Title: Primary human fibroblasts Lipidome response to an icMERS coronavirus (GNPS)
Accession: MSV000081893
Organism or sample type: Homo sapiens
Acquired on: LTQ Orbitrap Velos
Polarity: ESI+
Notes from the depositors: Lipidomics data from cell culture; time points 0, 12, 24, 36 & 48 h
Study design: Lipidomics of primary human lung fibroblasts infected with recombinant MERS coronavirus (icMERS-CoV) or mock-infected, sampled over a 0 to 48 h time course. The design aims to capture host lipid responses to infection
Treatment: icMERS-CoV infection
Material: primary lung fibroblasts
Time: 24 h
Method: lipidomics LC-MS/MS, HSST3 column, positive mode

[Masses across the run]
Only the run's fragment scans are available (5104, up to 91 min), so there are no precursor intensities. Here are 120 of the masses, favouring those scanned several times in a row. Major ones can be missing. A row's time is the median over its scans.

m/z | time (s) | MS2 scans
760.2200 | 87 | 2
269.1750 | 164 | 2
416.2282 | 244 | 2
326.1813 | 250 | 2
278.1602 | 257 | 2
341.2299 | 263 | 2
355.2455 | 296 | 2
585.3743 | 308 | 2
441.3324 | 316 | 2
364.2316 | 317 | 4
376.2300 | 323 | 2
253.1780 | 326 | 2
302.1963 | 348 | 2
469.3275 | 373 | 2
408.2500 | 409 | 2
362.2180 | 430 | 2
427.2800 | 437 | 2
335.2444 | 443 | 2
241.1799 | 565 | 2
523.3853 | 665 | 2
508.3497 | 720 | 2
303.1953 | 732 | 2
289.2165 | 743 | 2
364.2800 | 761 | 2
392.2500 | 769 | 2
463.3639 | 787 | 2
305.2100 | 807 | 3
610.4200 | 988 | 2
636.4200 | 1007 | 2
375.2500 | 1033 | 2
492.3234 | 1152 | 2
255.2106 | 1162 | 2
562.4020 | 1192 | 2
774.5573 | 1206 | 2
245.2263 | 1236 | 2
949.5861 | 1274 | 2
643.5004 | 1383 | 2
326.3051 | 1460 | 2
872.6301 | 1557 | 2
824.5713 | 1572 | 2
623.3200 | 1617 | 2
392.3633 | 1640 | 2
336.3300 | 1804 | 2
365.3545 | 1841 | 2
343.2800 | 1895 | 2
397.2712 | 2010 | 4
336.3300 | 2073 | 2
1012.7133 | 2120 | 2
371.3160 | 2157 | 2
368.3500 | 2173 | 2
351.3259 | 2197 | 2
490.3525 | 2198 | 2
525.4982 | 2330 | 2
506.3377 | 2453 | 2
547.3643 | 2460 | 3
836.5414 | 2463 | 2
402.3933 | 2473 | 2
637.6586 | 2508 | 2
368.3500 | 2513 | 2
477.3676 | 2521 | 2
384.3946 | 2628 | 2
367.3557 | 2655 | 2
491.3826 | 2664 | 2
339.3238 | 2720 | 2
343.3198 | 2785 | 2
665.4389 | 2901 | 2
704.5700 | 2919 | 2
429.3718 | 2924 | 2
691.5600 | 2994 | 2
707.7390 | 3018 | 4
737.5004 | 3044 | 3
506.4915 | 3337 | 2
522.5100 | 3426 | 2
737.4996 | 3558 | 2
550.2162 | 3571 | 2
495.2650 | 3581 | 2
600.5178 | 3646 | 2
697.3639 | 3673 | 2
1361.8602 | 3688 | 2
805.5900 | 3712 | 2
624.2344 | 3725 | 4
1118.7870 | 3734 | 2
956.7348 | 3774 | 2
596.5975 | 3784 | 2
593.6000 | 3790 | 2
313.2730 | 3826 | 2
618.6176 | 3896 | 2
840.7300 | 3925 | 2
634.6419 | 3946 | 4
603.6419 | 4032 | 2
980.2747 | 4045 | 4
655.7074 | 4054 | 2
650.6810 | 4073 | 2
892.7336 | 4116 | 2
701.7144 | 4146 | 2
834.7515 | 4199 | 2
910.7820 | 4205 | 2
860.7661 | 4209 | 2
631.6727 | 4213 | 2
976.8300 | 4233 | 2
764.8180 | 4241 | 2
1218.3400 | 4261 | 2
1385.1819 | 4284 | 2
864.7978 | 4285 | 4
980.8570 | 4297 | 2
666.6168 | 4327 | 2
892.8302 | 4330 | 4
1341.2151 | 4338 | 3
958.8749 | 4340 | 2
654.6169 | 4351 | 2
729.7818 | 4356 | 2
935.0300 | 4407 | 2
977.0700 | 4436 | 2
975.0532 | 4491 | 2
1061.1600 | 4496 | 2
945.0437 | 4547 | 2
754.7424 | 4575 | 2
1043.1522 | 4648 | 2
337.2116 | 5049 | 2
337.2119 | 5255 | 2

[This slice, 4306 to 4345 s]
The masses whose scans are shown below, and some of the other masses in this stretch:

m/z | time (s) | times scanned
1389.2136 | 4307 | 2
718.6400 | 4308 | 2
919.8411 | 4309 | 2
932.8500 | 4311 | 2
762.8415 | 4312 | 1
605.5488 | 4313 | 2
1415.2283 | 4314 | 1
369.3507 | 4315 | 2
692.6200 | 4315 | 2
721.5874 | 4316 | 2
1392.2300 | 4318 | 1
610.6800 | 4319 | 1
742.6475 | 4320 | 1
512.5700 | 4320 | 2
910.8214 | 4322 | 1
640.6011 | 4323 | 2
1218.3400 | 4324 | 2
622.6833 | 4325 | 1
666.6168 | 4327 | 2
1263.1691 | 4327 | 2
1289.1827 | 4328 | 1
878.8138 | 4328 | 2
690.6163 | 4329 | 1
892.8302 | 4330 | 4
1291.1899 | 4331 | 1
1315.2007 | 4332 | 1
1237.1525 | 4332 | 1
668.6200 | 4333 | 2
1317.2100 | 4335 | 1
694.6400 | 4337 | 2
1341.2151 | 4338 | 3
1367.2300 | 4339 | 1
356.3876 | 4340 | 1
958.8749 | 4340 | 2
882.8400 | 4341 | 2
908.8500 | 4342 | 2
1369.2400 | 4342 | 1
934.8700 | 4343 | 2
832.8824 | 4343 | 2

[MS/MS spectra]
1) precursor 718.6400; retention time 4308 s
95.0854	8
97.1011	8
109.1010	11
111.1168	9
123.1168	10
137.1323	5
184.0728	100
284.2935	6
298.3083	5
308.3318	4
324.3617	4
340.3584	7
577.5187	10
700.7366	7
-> Small ions: 137.1323 C10H17+, 123.1168 C9H15+, 111.1168 C8H15+, 109.1010 C8H13+, 97.1011 C7H13+, 95.0854 C7H11+.

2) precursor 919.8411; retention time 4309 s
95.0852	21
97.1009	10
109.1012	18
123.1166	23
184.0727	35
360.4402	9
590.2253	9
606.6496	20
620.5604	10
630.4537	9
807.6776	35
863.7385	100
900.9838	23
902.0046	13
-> Small ions: 123.1166 C9H15+, 109.1012 C8H13+, 97.1009 C7H13+, 95.0852 C7H11+.

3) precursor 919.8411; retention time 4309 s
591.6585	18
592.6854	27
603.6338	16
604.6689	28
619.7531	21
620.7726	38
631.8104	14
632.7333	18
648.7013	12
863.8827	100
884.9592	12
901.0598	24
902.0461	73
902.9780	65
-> Tentative composition C57H111N2O6+. This ion alone may not settle the call.

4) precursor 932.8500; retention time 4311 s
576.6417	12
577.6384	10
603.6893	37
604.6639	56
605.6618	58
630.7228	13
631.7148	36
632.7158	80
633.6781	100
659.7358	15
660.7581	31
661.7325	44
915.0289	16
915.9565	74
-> Tentative composition C59H112NO6+. The selected precursor is its M+2 isotope peak.

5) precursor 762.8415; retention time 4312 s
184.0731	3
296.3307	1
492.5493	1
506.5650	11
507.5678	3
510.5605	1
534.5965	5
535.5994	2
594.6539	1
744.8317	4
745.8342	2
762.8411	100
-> [M]+ of C52H108NO; a weak lead is hexadecyl-hydroxy-dioctadecylazanium, CCCCCCCCCCCCCCCCCC[N+](O)(CCCCCCCCCCCCCCCC)CCCCCCCCCCCCCCCCCC or something close to it. (p = 0.69).
Assigned peaks:
762.8411 C52H108NO+ (precursor)
744.8317 C52H106N+ (loss of H2O)
594.6539 C40H84NO+ (loss of C12H24)
534.5965 C37H76N+
510.5605 C34H72NO+
506.5650 C35H72N+
492.5493 C34H70N+
296.3307 C20H42N+

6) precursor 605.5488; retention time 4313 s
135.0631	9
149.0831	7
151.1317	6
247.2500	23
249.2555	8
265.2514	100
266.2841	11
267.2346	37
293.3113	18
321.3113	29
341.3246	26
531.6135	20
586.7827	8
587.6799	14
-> Tentative composition C39H73O4+.

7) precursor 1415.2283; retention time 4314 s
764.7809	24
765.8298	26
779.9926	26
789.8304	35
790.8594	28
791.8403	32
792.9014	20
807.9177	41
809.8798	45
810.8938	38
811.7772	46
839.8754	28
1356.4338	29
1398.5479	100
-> Tentative composition C98H160NO4+. This ion alone may not settle the call. Much of the strong signal is not assigned to this ion.

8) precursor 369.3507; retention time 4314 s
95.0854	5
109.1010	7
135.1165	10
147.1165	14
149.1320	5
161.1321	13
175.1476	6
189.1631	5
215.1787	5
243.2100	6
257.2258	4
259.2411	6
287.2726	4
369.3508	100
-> Ion formula C27H45+; adduct and structure open. (p = 1.00). Likely class: Steroids and steroid derivatives.
Assigned peaks:
369.3508 C27H45+ (precursor)
287.2726 C21H35+ (loss of C6H10)
259.2411 C19H31+ (loss of C8H14)
257.2258 C19H29+ (loss of C8H16)
243.2100 C18H27+ (loss of C9H18)
215.1787 C16H23+ (loss of C11H22)
189.1631 C14H21+ (loss of C13H24)
175.1476 C13H19+ (loss of C14H26)
161.1321 C12H17+
149.1320 C11H17+
147.1165 C11H15+
135.1165 C10H15+
109.1010 C8H13+
95.0854 C7H11+

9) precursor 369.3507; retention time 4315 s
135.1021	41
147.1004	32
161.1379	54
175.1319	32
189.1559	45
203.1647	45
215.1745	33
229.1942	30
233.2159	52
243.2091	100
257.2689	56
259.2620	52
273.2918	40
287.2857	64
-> Tentative composition C27H45+. Much of the strong signal is not assigned to this ion.

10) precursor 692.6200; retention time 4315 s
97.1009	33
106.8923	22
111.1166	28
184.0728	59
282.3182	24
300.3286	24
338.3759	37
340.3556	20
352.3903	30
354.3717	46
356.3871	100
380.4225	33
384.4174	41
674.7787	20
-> Small ions: 111.1166 C8H15+, 97.1009 C7H13+.

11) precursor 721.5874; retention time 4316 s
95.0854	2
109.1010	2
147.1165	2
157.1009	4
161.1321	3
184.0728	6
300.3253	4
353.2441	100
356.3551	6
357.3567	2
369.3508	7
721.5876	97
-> Tentatively the lipid CE 22:5 (C49H78O2, [M+Na]+). (p = 0.65)

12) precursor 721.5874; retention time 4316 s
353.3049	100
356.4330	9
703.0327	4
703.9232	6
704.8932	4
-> Tentative composition C49H78NaO2+. A better scan would help confirm this.

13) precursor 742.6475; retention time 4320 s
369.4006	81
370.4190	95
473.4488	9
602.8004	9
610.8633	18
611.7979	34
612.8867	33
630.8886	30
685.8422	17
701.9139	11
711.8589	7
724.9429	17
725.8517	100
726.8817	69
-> Ion formula C51H84NO2+; adduct and structure open. A better scan would help confirm this. Much of the strong signal is not assigned to this ion.

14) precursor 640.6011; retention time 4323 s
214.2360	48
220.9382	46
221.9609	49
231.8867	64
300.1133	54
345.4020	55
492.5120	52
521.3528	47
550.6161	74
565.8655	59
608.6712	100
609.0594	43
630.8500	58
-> Tentative composition C43H78NO2+. A better scan would help confirm this.

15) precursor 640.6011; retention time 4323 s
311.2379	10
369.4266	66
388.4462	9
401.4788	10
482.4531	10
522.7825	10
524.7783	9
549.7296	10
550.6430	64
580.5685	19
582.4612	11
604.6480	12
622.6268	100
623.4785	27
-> Tentative composition C43H78NO2+. A better scan would help confirm this.

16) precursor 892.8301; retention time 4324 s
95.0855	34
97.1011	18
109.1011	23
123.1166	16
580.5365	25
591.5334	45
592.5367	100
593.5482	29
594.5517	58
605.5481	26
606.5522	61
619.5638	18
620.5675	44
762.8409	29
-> Ion formula C56H110NO6+; adduct and structure open. (p = 0.99). Likely class: Glycerolipids.
Assigned peaks:
762.8409 C52H108NO+ (loss of C4H2O5)
619.5638 C40H75O4+
605.5481 C39H73O4+
593.5482 C38H73O4+
591.5334 C38H71O4+
123.1166 C9H15+
109.1011 C8H13+
97.1011 C7H13+
95.0855 C7H11+

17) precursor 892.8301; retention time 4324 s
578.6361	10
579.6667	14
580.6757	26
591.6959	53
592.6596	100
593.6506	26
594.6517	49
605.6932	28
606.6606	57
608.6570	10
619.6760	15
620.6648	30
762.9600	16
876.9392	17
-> Tentative composition C56H110NO6+.

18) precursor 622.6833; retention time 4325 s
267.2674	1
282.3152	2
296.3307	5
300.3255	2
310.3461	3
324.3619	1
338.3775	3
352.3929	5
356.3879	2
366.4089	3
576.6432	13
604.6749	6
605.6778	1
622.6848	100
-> C42H88NO+; most likely C42H87NO as [M+H]+. No structure assigned. (p = 0.82).
Assigned peaks:
622.6848 C42H88NO+ (precursor)
604.6749 C42H86N+ (loss of H2O)
576.6432 C40H82N+ (loss of C2H6O)
366.4089 C25H52N+
356.3879 C23H50NO+
352.3929 C24H50N+
338.3775 C23H48N+
324.3619 C22H46N+
310.3461 C21H44N+
300.3255 C19H42NO+
296.3307 C20H42N+
282.3152 C19H40N+
267.2674 C18H35O+

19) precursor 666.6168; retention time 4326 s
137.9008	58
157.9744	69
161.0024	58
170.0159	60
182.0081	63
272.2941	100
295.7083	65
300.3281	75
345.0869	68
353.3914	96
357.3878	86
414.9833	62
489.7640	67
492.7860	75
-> Tentative composition C45H80NO2+. A better scan would help confirm this.

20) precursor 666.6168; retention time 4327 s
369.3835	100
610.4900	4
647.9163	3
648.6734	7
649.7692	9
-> Tentative composition C45H80NO2+. A better scan would help confirm this.

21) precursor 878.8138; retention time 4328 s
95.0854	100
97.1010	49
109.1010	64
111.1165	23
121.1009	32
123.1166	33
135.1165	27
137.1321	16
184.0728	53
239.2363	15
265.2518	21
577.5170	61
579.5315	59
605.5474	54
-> triacylglycerol; TG 52:1; C55H104O6; [M+NH4]+.
Assigned peaks:
605.5474 C39H73O4+
579.5315 C37H71O4+
577.5170 C37H69O4+
265.2518 C18H33O+
239.2363 C16H31O+
137.1321 C10H17+
135.1165 C10H15+
123.1166 C9H15+
121.1009 C9H13+
111.1165 C8H15+
109.1010 C8H13+
97.1010 C7H13+
95.0854 C7H11+

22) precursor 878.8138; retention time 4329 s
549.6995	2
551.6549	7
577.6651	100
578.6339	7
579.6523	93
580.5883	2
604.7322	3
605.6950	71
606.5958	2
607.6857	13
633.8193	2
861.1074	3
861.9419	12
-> C55H108NO6+; most likely C55H104O6 as [M+NH4]+. No structure assigned. (p = 0.89). Likely class: Glycerolipids. A better scan would help confirm this.
Assigned peaks:
605.6950 C43H89+
577.6651 C41H85+

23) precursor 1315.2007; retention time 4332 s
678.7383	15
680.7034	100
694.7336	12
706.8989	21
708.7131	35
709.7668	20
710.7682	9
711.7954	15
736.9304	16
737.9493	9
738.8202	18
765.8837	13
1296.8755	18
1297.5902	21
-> Tentative composition C90H156NO4+. This ion alone may not settle the call. Much of the strong signal is not assigned to this ion.

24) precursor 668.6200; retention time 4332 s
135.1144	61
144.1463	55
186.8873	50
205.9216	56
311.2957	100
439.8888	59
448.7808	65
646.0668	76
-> Tentative composition C41H82NO5+. A better scan would help confirm this.

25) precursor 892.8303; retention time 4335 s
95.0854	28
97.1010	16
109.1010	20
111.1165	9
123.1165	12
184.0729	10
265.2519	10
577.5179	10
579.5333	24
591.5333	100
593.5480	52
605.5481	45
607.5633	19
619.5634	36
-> [M+NH4]+ of TG 53:1, C56H106O6 (rule-based lipid annotation).
Assigned peaks:
619.5634 C40H75O4+
607.5633 C39H75O4+
605.5481 C39H73O4+
593.5480 C38H73O4+
591.5333 C38H71O4+
579.5333 C37H71O4+
577.5179 C37H69O4+
265.2519 C18H33O+
123.1165 C9H15+
111.1165 C8H15+
109.1010 C8H13+
97.1010 C7H13+
95.0854 C7H11+

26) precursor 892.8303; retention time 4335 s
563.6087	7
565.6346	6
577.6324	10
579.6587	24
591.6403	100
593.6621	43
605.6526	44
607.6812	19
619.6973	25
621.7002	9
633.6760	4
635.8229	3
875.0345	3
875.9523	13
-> Tentative composition C56H110NO6+. A better scan would help confirm this. (p = 0.75).
Assigned peaks:
593.6621 C41H85O+
591.6403 C41H83O+
563.6087 C39H79O+

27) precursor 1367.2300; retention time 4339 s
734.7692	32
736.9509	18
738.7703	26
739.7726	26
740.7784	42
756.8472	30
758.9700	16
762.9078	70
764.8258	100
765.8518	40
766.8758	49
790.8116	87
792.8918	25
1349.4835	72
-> Tentative composition C94H160NO4+. This ion alone may not settle the call. Much of the strong signal is not assigned to this ion.

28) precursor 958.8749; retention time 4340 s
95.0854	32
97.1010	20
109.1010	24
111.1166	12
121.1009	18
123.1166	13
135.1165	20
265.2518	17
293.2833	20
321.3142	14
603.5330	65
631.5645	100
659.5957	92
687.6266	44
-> triacylglycerol; TG 58:3; C61H112O6; [M+NH4]+. Only the total of carbons and double bonds is known.
Assigned peaks:
687.6266 C45H83O4+
659.5957 C43H79O4+
631.5645 C41H75O4+
603.5330 C39H71O4+
321.3142 C22H41O+
293.2833 C20H37O+
265.2518 C18H33O+
135.1165 C10H15+
123.1166 C9H15+
121.1009 C9H13+
111.1166 C8H15+
109.1010 C8H13+
97.1010 C7H13+
95.0854 C7H11+

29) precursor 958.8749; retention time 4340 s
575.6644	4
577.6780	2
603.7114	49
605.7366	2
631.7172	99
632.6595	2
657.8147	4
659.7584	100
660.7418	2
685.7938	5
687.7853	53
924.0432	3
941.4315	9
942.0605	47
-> Tentative composition C61H116NO6+.

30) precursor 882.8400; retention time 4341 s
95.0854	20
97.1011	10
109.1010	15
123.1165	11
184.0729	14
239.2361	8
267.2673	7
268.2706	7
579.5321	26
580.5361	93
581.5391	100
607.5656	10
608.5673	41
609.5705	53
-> Tentative composition C55H110NO6+. The selected precursor is its M+2 isotope peak. (p = 0.53)

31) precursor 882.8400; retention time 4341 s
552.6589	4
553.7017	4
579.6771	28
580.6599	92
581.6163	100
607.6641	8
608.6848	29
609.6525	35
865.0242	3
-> Tentative composition C55H110NO6+. The selected precursor is its M+2 isotope peak.

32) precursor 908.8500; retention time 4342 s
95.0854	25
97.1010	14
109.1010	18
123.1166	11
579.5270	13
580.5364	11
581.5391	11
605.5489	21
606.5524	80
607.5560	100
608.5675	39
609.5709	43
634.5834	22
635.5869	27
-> Small ions: 123.1166 C9H15+, 109.1010 C8H13+, 97.1010 C7H13+, 95.0854 C7H11+.

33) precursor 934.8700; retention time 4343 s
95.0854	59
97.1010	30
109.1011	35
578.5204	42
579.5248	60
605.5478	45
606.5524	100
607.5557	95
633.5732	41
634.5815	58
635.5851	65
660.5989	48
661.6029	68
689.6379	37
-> Tentative composition C59H114NO6+. The selected precursor is its M+2 isotope peak. (p = 0.62)

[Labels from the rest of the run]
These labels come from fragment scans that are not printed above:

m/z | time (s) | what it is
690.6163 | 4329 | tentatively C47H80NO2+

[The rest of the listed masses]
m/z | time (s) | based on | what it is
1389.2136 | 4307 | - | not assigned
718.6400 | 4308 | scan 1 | not assigned
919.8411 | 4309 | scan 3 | tentatively C57H111N2O6+
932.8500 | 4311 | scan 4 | perhaps an isotope peak of C59H112NO6+
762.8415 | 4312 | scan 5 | tentatively hexadecyl-hydroxy-dioctadecylazanium or an isomer, C52H108NO [M]+, usually a lab contaminant
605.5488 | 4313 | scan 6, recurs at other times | tentatively C39H73O4+ (perhaps background, or a peak's tail)
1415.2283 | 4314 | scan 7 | tentatively C98H160NO4+ (the spectrum may be mixed)
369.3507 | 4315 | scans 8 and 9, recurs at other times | C27H45+ (perhaps background, or a peak's tail)
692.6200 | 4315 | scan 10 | not assigned
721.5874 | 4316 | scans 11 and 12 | tentatively CE 22:5, C49H78O2 [M+Na]+
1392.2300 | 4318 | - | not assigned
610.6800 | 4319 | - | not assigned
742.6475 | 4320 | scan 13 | probably C51H84NO2+ (the spectrum may be mixed)
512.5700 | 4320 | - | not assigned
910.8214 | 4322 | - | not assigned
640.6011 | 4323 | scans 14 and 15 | tentatively C43H78NO2+
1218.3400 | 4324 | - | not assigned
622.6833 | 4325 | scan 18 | probably C42H87NO [M+H]+
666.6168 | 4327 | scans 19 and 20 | tentatively C45H80NO2+
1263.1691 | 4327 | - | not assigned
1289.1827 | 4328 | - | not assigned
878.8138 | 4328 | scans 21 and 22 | TG 52:1, C55H104O6 [M+NH4]+
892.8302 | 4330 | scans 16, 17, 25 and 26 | TG 53:1, C56H106O6 [M+NH4]+
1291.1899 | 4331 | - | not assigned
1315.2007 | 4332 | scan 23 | tentatively C90H156NO4+ (the spectrum may be mixed)
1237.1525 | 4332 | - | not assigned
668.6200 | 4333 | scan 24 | tentatively C41H82NO5+
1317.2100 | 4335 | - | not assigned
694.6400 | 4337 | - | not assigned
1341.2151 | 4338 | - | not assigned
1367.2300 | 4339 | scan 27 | tentatively C94H160NO4+ (the spectrum may be mixed)
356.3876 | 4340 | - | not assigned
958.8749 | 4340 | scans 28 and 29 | TG 58:3, C61H112O6 [M+NH4]+
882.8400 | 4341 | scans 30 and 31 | perhaps an isotope peak of C55H110NO6+
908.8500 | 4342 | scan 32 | not assigned
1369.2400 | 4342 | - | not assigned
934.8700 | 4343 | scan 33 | perhaps an isotope peak of C59H114NO6+
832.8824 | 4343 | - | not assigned